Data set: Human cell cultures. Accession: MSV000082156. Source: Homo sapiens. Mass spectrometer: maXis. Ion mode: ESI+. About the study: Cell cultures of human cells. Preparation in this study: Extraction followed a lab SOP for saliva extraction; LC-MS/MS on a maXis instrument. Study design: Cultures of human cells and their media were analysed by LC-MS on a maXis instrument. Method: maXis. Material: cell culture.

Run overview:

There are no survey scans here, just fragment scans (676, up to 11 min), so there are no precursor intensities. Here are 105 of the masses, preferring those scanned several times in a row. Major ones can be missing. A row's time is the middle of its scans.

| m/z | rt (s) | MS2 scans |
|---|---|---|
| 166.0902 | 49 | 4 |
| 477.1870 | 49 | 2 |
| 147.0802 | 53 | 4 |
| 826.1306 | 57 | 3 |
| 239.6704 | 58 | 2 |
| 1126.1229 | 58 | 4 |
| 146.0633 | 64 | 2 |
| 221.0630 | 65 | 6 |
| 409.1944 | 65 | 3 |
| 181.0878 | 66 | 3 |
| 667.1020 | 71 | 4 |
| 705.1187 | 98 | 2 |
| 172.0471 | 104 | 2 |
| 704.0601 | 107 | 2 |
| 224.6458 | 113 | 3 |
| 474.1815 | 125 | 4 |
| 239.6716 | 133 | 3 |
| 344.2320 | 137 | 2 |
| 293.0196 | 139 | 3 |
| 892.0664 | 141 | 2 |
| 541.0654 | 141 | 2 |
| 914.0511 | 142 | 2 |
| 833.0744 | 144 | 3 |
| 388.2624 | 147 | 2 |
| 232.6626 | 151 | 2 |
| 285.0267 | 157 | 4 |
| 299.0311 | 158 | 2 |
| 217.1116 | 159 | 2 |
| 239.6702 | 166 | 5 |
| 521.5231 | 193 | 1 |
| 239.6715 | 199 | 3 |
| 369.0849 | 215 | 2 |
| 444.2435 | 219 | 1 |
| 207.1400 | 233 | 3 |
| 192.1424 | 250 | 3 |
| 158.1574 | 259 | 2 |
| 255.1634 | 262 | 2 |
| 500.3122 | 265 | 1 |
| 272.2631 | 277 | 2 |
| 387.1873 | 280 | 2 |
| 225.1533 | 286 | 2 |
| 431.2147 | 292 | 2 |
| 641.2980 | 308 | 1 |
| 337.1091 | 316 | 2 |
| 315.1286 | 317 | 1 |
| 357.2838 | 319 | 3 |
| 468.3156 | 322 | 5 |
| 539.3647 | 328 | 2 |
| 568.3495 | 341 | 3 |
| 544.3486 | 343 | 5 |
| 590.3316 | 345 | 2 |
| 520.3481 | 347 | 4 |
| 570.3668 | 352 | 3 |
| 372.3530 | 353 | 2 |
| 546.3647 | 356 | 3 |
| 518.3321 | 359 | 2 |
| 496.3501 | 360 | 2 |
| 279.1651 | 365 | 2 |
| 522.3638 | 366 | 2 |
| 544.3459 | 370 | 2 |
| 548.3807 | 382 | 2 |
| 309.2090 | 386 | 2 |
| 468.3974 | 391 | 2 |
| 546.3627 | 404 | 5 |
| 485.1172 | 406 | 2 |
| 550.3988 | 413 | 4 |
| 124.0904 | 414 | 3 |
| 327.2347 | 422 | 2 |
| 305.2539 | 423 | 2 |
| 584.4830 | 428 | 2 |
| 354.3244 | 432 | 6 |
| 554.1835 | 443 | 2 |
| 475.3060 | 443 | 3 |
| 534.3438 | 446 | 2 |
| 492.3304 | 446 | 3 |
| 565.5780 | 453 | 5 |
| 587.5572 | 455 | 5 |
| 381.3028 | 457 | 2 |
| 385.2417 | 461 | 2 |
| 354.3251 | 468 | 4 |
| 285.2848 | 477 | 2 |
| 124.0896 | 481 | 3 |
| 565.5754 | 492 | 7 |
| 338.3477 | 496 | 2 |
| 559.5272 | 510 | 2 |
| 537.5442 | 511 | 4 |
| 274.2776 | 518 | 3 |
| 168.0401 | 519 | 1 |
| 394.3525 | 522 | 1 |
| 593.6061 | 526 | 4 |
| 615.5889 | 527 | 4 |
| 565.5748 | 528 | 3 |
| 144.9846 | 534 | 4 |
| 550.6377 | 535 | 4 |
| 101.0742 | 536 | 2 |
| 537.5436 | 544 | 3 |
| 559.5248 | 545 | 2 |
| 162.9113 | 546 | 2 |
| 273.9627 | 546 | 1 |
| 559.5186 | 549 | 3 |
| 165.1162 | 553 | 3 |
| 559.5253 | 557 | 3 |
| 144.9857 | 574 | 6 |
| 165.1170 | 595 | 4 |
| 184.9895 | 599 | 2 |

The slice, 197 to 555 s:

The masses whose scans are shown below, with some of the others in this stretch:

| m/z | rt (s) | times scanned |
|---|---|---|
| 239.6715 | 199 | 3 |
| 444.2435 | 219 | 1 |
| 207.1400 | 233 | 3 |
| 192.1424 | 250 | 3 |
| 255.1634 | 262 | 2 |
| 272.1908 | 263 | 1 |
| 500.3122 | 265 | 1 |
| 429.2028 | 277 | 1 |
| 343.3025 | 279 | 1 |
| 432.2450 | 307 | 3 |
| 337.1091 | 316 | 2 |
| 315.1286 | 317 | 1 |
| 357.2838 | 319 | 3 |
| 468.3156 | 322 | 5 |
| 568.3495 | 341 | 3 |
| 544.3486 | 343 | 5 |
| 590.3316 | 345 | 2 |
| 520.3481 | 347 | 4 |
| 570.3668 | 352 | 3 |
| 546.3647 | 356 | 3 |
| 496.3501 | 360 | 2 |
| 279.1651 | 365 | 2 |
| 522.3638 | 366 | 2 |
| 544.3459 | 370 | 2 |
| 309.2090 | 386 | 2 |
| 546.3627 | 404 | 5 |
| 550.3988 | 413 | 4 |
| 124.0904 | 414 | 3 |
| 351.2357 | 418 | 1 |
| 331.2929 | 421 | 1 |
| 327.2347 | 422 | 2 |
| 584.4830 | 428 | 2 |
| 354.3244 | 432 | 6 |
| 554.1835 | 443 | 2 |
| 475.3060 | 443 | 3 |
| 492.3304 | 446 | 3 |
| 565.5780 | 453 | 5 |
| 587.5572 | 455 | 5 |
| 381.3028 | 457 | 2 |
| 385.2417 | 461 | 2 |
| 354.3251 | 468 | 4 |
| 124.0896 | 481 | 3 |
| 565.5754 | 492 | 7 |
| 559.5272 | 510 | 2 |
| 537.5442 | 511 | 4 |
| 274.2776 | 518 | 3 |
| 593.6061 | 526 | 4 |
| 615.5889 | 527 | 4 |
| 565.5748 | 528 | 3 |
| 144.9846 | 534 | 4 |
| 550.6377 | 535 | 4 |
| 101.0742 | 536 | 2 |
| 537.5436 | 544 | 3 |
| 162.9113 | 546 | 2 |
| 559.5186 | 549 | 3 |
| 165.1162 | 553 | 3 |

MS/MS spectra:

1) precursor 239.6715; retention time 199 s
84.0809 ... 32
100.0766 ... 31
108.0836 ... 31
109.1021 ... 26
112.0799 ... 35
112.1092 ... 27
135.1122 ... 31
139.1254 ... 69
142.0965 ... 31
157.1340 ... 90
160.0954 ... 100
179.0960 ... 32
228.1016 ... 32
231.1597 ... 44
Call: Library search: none. No confident formula.

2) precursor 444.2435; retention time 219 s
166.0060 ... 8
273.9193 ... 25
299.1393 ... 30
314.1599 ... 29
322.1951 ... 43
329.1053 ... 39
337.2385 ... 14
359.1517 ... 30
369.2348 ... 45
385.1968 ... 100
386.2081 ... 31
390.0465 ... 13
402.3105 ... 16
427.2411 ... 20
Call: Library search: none. Formula candidates: C22H38NO6S+, score 0.08.

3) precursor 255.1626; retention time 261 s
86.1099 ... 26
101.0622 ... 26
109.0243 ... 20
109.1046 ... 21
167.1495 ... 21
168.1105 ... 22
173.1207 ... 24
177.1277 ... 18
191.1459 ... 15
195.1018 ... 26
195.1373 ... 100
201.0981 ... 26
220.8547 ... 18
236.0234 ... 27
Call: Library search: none. Formula candidates: C14H23O4+, score 0.10. Neutral losses: CH2O2 + H2O to 191.1459, C6H10O4 to 109.1046.

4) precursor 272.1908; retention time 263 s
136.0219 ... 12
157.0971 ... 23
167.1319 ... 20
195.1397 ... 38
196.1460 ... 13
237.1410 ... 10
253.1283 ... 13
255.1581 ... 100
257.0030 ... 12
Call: Ion formula probably C14H26NO4+. (p = 0.59).
Peak formulas, by exact mass:
255.1581 = C14H23O4+ loss of NH3
195.1397 = C12H19O2+ loss of C2H7NO2

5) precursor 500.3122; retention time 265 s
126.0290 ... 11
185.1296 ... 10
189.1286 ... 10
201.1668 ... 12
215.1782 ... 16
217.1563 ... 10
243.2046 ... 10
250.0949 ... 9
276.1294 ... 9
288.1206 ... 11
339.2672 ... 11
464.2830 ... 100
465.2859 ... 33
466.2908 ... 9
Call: Ion formula probably C26H46NO6S+. (p = 0.84). Class: Steroids and steroid derivatives.
Structure candidates for C26H45NO6S [M+H]+, most likely first:
Taurodeoxycholic acid, CC(CCC(=O)NCCS(=O)(=O)O)C1CCC2C3CCC4CC(O)CCC4(C)C3CC(O)C12C, p=0.28
CC(CCC(=O)NCCS(=O)(=O)O)C1CCC2C1C(C)CC1C2C(O)CC2CC(O)CCC21C, p=0.06
not listed, p=0.66
Peak formulas, by exact mass:
464.2830 = C26H42NO4S+ loss of 2 H2O
339.2672 = C24H35O+
276.1294 = C12H22NO4S+
215.1782 = C16H23+
189.1286 = C13H17O+

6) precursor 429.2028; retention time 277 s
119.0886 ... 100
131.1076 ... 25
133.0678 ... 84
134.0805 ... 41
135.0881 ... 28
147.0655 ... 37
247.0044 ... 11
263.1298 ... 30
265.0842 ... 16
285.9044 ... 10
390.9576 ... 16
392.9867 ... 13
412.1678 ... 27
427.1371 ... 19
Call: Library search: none. No confident formula. Fragments with one fitting formula: 134.0805 C5H12NO3+.

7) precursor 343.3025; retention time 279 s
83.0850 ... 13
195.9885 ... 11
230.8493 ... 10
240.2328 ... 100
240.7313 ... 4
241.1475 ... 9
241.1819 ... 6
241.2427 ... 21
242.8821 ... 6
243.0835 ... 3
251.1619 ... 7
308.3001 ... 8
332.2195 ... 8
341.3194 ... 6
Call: Ion formula C19H39N2O3+; adduct and structure open. (p = 0.98). Class: Carboxylic acids and derivatives.
Peak formulas, by exact mass:
241.1819 = C14H25O3+
240.2328 = C15H30NO+
83.0850 = C6H11+

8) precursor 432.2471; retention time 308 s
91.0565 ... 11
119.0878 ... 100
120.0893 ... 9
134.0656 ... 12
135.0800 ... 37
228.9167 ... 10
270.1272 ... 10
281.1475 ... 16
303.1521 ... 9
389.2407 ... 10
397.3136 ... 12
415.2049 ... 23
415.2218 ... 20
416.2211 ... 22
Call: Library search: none. No confident formula. Neutral losses: NH3 to 415.2218, HNCO to 389.2407.

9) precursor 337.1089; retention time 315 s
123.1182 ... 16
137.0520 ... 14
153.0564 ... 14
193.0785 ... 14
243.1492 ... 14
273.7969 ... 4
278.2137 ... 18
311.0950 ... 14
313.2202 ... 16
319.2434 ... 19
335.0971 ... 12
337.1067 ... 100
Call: Ion formula C18H18NaO5+; adduct and structure open. Another ion of the same compound would help confirm this.

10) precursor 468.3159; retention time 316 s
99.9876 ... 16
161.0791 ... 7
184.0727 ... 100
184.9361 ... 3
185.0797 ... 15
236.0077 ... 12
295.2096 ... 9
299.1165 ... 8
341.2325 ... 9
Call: Ion formula probably C22H47NO7P+. (p = 0.89). Class: Glycerophospholipids. This scan alone may not settle the call.
Peak formulas, by exact mass:
185.0797 = C9H13O4+
184.0727 = C5H15NO4P+

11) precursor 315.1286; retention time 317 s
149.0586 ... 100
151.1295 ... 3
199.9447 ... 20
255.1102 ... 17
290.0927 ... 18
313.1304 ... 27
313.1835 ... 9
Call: Tentatively Diethylene glycol dibenzoate, O=C(OCCOCCOC(=O)c1ccccc1)c1ccccc1 (C18H18O5, [M+H]+). This scan alone may not settle the call. (p = 0.56).
Structure candidates for C18H18O5 [M+H]+, most likely first:
Diethylene glycol dibenzoate, O=C(OCCOCCOC(=O)c1ccccc1)c1ccccc1, p=0.56
not listed, p=0.44
Peak formulas, by exact mass:
149.0586 = C9H9O2+

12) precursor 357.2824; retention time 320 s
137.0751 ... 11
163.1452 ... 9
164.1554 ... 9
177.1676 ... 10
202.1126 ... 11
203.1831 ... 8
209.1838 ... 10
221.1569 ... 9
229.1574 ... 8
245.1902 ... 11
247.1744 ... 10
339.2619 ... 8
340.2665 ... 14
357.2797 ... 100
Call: Ion formula probably C24H37O2+. Another ion of the same compound would help confirm this.

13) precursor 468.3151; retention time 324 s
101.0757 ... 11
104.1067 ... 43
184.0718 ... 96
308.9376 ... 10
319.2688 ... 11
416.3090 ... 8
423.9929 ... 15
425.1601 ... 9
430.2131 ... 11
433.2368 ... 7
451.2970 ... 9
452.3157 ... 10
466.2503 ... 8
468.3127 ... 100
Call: Ion formula probably C22H47NO7P+. (p = 0.56).
Peak formulas, by exact mass:
468.3127 = precursor
104.1067 = C5H14NO+

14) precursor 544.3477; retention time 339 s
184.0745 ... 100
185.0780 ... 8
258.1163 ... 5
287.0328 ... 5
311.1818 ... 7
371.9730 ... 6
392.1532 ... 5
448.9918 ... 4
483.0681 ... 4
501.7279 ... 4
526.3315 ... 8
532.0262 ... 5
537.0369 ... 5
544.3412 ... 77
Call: C28H51NO7P+; most likely C28H50NO7P as [M+H]+. No structure assigned. (p = 0.88). Class: Glycerophospholipids.
Peak formulas, by exact mass:
544.3412 = precursor
526.3315 = C28H49NO6P+ loss of H2O
311.1818 = C17H28O3P+
258.1163 = C15H16NO3+

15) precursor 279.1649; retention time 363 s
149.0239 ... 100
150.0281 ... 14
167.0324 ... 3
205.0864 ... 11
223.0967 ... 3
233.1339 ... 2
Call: C16H23O4+; most likely C16H22O4 as [M+H]+. No structure assigned. (p = 0.99). Class: Benzene and substituted derivatives.
Peak formulas, by exact mass:
205.0864 = C12H13O3+ loss of C4H10O
149.0239 = C8H5O3+

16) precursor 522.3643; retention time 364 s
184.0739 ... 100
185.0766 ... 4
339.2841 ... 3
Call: Ion formula C26H53NO7P+; adduct and structure open. (p = 1.00). Class: Glycerophospholipids.
Peak formulas, by exact mass:
184.0739 = C5H15NO4P+

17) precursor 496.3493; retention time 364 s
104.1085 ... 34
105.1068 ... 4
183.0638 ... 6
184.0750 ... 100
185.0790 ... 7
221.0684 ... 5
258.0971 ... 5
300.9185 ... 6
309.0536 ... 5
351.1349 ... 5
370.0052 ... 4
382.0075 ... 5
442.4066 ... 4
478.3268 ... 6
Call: Ion formula C24H51NO7P+; adduct and structure open. (p = 0.99). Class: Glycerophospholipids.
Peak formulas, by exact mass:
478.3268 = C24H49NO6P+ loss of H2O
104.1085 = C5H14NO+

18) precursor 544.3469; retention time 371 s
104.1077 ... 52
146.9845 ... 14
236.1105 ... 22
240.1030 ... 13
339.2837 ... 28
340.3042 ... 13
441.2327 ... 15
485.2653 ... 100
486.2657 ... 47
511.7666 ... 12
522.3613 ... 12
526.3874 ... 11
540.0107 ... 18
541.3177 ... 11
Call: Likely the lipid LPC 18:1 (C26H52NO7P, [M+Na]+). Another ion of the same compound would help confirm this. (p = 0.72).
Peak formulas, by exact mass:
486.2657 = C22H42NNaO7P+ loss of C4H10
485.2653 = C23H43NaO7P+ loss of C3H9N
340.3042 = C24H38N+
146.9845 = C4H4O4P+
104.1077 = C5H14NO+

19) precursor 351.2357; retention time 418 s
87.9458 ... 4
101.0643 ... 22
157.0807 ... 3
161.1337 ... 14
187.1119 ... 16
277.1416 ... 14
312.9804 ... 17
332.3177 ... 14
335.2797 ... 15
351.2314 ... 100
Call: Ion formula probably C22H32NaO2+. Another ion of the same compound would help confirm this.

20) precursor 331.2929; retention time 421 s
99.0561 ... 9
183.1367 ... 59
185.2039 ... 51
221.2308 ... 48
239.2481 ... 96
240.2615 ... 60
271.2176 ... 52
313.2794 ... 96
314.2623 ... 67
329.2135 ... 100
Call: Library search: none. No confident formula. Neutral losses: H2O to 313.2794. Fragments with one fitting formula: 99.0561 C4H7N2O+.

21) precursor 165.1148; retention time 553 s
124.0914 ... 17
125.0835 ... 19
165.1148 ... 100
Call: Ion formula C8H13N4+; adduct and structure open. (p = 0.99).
Peak formulas, by exact mass:
165.1148 = precursor
125.0835 = C5H9N4+ loss of C3H4

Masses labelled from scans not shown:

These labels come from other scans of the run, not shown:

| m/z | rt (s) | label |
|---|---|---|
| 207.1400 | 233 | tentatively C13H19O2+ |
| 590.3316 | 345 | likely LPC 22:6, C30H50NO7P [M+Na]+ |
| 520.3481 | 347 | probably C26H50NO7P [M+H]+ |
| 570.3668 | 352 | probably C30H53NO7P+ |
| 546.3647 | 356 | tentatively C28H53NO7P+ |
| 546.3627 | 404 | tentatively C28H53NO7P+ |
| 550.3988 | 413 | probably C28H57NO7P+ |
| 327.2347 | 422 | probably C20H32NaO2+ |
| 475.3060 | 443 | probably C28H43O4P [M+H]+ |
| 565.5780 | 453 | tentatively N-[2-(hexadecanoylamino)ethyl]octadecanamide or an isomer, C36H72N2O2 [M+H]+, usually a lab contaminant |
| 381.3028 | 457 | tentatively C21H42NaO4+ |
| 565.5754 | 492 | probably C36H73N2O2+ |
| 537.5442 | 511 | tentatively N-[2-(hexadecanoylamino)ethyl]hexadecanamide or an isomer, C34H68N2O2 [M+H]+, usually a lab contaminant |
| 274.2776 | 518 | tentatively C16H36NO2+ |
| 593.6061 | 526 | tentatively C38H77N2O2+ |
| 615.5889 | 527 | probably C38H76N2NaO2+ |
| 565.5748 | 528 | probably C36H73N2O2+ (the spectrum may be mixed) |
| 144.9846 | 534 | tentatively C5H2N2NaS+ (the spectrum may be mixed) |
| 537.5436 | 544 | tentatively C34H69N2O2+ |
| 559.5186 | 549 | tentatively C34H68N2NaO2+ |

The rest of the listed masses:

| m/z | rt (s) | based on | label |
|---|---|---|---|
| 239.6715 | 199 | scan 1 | unlabelled |
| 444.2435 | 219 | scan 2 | unlabelled |
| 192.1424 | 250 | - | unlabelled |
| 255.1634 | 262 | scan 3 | unlabelled |
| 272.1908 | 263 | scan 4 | tentatively C14H26NO4+ |
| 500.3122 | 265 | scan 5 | tentatively C26H46NO6S+ |
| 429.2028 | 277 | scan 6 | unlabelled |
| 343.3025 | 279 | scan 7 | C19H39N2O3+ |
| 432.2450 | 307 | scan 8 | unlabelled |
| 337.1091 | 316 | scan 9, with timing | probably [M+Na]+ of the molecule that gives 315.1286 (tentatively Diethylene glycol dibenzoate), usually a lab contaminant |
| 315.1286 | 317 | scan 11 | tentatively Diethylene glycol dibenzoate, C18H18O5 [M+H]+, usually a lab contaminant |
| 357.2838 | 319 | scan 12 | tentatively C24H37O2+ |
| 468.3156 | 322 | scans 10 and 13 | tentatively C22H47NO7P+ |
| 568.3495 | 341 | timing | probably [M+H]+ of the molecule that gives 590.3316 (likely LPC 22:6) |
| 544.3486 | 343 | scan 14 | probably C28H50NO7P [M+H]+ |
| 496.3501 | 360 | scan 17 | C24H51NO7P+ |
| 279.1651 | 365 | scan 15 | probably C16H22O4 [M+H]+ |
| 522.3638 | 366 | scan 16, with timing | probably [M+H]+ of the molecule that gives 544.3459 (likely LPC 18:1) |
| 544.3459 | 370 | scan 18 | likely LPC 18:1, C26H52NO7P [M+Na]+ |
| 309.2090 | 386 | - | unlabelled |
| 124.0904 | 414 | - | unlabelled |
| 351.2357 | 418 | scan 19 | tentatively C22H32NaO2+ |
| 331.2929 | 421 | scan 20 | unlabelled |
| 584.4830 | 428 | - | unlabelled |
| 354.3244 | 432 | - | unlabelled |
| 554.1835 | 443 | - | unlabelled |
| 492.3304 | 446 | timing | probably [M+NH4]+ of the molecule that gives 475.3060 (C28H43O4P) |
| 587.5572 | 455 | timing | probably [M+Na]+ of the molecule that gives 565.5780 (tentatively N-[2-(hexadecanoylamino)ethyl]octadecanamide or an isomer), usually a lab contaminant |
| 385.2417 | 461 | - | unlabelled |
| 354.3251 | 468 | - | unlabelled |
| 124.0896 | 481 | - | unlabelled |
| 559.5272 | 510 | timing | probably [M+Na]+ of the molecule that gives 537.5442 (tentatively N-[2-(hexadecanoylamino)ethyl]hexadecanamide or an isomer), usually a lab contaminant |
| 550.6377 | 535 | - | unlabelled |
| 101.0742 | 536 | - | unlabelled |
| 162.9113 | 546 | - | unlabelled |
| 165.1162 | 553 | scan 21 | C8H13N4+ |

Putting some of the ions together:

- At 317 s, 2 masses probably come from one molecule, tentatively Diethylene glycol dibenzoate (C18H18O5), usually a lab contaminant: 315.1286 [M+H]+ and 337.1091 [M+Na]+.
- At 345 s, 2 masses probably come from one molecule, likely LPC 22:6 (C30H50NO7P): 590.3316 [M+Na]+ and 568.3495 [M+H]+.
- At 370 s, 2 masses probably come from one molecule, likely LPC 18:1 (C26H52NO7P): 544.3459 [M+Na]+ and 522.3638 [M+H]+.
- At 443 s, 2 masses probably come from one molecule, C28H43O4P: 475.3060 [M+H]+ and 492.3304 [M+NH4]+.
- At 453 s, 2 masses probably come from one molecule, tentatively N-[2-(hexadecanoylamino)ethyl]octadecanamide or an isomer (C36H72N2O2), usually a lab contaminant: 565.5780 [M+H]+ and 587.5572 [M+Na]+.
- At 511 s, 2 masses probably come from one molecule, tentatively N-[2-(hexadecanoylamino)ethyl]hexadecanamide or an isomer (C34H68N2O2), usually a lab contaminant: 537.5442 [M+H]+ and 559.5272 [M+Na]+.